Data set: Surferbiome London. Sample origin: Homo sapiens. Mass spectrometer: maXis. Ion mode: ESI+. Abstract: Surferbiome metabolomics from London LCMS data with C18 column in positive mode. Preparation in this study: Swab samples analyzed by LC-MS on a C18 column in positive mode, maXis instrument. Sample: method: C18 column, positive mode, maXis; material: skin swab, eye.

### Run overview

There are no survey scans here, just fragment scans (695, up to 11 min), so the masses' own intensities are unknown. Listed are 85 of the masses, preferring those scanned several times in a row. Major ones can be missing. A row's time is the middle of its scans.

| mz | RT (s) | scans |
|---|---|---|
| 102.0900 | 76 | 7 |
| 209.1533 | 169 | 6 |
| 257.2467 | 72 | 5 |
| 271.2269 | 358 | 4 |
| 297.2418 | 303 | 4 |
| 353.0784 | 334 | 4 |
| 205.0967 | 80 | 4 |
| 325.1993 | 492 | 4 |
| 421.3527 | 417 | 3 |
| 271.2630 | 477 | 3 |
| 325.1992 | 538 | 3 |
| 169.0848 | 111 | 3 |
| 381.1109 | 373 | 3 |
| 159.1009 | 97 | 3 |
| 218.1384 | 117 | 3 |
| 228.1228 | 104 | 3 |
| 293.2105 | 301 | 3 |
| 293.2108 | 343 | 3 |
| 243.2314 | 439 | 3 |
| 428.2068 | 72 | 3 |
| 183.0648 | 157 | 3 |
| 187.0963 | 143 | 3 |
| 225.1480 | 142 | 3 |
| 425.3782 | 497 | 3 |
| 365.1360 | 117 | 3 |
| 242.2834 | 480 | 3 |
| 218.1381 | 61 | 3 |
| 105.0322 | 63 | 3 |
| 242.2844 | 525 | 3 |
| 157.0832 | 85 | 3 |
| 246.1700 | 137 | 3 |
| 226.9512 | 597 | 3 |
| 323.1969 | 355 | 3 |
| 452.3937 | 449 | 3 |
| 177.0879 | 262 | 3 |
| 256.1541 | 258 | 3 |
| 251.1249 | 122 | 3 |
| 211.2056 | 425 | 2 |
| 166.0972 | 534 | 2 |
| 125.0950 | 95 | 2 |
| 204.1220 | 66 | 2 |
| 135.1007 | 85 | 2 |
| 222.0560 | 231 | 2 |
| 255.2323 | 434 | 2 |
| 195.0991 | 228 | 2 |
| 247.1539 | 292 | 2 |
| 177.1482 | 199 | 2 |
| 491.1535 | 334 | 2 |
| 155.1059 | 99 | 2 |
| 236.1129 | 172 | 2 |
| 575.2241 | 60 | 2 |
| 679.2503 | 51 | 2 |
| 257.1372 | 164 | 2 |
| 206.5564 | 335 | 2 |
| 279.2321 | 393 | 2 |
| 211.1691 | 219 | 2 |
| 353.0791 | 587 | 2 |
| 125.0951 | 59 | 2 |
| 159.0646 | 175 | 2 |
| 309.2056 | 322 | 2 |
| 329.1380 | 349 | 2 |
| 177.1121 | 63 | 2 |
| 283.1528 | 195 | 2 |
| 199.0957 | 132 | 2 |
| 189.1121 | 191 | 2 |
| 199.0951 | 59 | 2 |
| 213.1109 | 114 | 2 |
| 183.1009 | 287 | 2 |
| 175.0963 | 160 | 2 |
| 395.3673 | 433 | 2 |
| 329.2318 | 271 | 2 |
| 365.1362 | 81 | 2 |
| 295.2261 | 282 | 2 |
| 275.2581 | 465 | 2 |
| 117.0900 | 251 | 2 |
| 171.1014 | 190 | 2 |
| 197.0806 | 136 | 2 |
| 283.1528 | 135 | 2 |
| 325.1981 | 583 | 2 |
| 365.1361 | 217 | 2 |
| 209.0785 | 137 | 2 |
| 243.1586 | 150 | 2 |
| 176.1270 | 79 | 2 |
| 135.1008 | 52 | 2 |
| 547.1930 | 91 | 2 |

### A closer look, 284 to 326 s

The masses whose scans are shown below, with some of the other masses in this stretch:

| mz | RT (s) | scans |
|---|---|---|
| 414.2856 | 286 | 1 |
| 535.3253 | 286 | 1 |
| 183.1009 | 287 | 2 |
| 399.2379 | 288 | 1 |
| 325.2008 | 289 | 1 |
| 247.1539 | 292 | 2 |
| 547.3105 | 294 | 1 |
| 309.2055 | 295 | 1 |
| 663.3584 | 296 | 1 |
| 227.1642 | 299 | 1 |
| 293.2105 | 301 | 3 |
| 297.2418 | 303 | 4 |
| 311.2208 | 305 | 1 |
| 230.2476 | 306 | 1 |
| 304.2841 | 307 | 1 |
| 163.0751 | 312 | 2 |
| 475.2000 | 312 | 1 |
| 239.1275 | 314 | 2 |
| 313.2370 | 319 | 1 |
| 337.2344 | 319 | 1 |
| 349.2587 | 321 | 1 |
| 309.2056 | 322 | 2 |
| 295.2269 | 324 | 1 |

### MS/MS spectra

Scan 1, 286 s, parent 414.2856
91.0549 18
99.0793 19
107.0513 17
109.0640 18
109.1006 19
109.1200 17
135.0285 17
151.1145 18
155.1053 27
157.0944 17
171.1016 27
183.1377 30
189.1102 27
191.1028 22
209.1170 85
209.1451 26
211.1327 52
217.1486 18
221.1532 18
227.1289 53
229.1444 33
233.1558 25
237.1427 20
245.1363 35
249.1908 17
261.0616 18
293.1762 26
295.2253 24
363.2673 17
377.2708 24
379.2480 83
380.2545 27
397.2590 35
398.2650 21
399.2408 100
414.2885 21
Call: Precursor loses H2O + NH3 to 379.2480. Fragments with one fitting formula: 171.1016 C9H15O3+, 109.1006 C8H13+. No formula scored well. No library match.

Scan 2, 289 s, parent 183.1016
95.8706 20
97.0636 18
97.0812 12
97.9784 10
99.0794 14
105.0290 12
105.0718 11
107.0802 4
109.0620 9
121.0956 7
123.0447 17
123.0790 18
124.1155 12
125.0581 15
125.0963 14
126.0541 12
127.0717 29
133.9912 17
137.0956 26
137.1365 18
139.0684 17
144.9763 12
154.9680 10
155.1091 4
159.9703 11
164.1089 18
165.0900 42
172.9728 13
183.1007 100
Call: Ion C10H15O3+, likely [M+H]+ of C10H14O3; structure open.

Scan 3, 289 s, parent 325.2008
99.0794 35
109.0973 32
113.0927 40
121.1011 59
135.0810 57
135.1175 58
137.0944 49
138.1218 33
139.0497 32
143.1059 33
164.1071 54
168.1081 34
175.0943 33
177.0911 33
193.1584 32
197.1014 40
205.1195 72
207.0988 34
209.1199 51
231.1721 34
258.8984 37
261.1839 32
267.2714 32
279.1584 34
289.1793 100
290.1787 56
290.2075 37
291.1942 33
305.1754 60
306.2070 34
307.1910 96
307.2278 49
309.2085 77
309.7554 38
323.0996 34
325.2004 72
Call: Best ion formula, uncertain: C18H29O5+.

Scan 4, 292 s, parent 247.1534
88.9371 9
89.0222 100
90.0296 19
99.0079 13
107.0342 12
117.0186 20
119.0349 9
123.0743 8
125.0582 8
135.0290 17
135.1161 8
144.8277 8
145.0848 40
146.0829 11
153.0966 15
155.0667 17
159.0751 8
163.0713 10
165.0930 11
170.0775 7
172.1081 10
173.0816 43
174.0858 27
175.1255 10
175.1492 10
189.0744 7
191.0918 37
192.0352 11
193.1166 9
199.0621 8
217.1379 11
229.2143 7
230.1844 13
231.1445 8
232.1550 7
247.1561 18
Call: Best ion formula, uncertain: C12H23O5+. (p = 0.57).
Ranked candidates for C12H22O5 [M+H]+: dibutyl (s)-malate, CCCCOC(=O)CC(O)C(=O)OCCCC 29%; butyl 2-(2-butoxy-2-oxoethoxy)acetate, CCCCOC(=O)COCC(=O)OCCCC 14%; not listed 57%
Assigned peaks: 89.0222 C3H5O3+; 99.0079 C4H3O3+; 107.0342 C3H7O4+; 117.0186 C4H5O4+; 125.0582 C7H9O2+; 135.0290 C4H7O5+; 135.1161 C10H15+; 145.0848 C7H13O3+; 189.0744 C8H13O5+; 191.0918 C8H15O5+

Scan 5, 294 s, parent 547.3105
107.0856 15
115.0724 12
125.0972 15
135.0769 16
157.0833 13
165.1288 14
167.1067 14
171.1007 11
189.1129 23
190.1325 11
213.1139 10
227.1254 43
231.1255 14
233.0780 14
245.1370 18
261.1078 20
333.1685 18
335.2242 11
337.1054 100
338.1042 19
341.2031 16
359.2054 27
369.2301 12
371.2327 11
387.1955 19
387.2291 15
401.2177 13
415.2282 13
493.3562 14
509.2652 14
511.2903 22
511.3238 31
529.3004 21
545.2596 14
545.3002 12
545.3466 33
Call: Fragments with one fitting formula: 167.1067 C10H15O2+, 107.0856 C8H11+. No formula scored well. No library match.

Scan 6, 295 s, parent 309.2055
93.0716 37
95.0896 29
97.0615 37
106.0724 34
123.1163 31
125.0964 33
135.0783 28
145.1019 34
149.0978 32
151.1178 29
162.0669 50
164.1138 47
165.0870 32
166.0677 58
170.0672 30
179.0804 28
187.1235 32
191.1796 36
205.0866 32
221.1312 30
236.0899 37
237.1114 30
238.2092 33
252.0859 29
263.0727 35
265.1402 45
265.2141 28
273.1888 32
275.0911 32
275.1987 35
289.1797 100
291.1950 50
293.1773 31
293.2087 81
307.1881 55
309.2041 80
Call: Best ion formula, uncertain: C18H29O4+.

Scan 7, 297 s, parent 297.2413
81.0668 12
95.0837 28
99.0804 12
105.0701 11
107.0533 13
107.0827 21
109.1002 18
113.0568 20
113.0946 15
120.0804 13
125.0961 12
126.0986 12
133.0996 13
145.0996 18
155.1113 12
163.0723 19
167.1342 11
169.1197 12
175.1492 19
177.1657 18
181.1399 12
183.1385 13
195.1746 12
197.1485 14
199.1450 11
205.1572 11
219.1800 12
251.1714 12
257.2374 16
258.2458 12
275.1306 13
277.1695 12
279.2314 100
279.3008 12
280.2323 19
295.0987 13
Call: Fragments with one fitting formula: 125.0961 C8H13O+, 109.1002 C8H13+, 99.0804 C6H11O+. Candidate ion formulas, none certain: C18H33O3+, score 0.39. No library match.

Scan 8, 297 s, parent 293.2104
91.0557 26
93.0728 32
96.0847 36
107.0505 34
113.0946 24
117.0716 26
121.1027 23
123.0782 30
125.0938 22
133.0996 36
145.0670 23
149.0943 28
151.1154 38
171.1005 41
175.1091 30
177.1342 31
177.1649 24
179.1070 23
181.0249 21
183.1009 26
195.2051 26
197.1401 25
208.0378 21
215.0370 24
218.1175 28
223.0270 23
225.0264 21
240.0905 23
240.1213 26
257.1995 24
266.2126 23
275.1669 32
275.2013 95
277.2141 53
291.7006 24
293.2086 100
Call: The ion is C18H29O3+. A better scan would help confirm this. Some main peaks are unassigned, so the spectrum may be mixed.

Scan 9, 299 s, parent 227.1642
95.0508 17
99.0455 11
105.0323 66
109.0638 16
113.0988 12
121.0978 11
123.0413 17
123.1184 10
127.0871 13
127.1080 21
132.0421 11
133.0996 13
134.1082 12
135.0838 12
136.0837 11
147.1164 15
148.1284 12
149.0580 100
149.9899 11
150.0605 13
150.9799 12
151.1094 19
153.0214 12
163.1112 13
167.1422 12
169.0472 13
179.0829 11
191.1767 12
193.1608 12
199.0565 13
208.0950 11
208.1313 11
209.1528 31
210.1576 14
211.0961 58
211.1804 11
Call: Best ion formula, uncertain: C13H23O3+. Some main peaks are unassigned, so the spectrum may be mixed.

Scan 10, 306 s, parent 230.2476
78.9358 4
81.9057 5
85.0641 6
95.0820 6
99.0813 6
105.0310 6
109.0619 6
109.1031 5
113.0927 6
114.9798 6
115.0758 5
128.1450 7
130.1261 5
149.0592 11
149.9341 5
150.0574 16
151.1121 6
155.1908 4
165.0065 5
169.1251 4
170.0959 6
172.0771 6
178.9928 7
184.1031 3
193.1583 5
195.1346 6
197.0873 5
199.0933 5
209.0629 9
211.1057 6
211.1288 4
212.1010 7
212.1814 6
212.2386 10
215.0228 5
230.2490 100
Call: No formula scored well. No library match.

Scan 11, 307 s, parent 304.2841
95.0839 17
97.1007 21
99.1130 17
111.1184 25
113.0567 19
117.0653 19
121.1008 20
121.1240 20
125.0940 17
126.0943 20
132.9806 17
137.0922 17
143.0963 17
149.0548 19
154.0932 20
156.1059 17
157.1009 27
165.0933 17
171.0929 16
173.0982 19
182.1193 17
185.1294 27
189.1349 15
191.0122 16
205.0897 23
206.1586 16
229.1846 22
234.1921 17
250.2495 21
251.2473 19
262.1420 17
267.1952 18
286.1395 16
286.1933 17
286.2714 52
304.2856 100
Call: Best ion formula, uncertain: C17H38NO3+. Some main peaks are unassigned, so the spectrum may be mixed.

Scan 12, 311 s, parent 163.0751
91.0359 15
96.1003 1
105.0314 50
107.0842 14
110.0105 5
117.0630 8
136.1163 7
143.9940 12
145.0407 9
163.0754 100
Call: The ion is C10H11O2+. A better scan would help confirm this.

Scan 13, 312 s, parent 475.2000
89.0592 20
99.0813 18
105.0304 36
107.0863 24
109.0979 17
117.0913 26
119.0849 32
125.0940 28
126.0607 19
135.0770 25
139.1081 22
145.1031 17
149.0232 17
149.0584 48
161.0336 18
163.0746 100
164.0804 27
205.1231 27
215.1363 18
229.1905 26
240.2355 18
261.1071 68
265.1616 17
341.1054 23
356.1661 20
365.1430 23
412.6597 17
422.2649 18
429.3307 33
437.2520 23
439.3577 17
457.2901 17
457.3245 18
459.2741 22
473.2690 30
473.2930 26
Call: Fragments with one fitting formula: 119.0849 C9H11+, 117.0913 C6H13O2+, 89.0592 C4H9O2+. No formula scored well. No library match.

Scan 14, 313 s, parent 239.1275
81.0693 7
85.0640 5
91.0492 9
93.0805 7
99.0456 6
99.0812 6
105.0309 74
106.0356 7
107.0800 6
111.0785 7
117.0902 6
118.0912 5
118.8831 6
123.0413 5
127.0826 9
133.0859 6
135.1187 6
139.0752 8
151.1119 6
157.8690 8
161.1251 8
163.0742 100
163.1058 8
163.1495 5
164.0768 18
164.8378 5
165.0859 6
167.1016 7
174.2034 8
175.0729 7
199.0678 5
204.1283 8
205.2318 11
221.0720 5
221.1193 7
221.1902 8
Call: Ion C13H19O4+, likely [M+H]+ of C13H18O4; structure open.

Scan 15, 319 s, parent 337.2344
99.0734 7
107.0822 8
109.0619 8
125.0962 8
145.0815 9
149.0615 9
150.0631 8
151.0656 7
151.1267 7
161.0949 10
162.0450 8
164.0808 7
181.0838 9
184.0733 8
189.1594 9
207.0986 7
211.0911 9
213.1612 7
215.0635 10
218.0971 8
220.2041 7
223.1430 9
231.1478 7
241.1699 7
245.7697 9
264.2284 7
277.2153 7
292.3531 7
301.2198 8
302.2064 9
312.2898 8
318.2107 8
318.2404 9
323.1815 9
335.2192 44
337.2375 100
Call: Fragments with one fitting formula: 125.0962 C8H13O+. No formula scored well. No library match.

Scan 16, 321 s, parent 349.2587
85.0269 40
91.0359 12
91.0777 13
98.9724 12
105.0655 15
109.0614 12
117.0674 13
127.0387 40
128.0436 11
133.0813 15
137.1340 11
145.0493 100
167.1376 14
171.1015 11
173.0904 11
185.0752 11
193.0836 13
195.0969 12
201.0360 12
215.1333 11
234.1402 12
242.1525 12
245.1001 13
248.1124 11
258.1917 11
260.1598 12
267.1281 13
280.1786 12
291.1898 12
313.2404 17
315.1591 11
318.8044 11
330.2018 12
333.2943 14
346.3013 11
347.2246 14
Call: Best ion formula, uncertain: C18H37O6+. Some main peaks are unassigned, so the spectrum may be mixed.

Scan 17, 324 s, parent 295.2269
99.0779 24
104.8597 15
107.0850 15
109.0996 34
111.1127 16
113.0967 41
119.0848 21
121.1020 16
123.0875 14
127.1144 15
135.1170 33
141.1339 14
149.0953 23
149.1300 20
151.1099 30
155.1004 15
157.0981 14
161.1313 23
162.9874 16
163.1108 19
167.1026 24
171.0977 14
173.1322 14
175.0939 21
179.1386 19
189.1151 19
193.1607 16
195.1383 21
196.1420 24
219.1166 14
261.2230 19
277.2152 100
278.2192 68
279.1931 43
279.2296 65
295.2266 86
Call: The ion is C18H31O3+. Some main peaks are unassigned, so the spectrum may be mixed.

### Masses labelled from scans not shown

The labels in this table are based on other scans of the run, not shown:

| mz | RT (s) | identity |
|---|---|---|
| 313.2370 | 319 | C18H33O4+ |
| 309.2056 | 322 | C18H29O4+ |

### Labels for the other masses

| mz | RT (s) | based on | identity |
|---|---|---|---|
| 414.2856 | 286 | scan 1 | unknown |
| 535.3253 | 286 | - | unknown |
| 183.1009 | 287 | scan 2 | probably C10H14O3 [M+H]+ |
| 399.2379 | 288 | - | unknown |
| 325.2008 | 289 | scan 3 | tentatively C18H29O5+ |
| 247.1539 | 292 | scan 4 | tentatively C12H23O5+ |
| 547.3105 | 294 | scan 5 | unknown |
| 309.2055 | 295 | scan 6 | tentatively C18H29O4+ |
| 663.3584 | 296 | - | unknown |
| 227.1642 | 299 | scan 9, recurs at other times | tentatively C13H23O3+ (the spectrum may be mixed) (perhaps background, or a peak's tail) |
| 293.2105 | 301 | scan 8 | probably C18H29O3+ (the spectrum may be mixed) |
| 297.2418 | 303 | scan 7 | unknown |
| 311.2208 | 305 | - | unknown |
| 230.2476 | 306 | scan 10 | unknown |
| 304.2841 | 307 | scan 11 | tentatively C17H38NO3+ (the spectrum may be mixed) |
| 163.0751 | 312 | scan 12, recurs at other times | probably C10H11O2+ (perhaps background, or a peak's tail) |
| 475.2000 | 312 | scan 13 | unknown |
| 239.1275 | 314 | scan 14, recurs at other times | probably C13H18O4 [M+H]+ (perhaps background, or a peak's tail) |
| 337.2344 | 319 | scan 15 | unknown |
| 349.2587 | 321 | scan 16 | tentatively C18H37O6+ (the spectrum may be mixed) |
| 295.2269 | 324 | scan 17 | probably C18H31O3+ (the spectrum may be mixed) |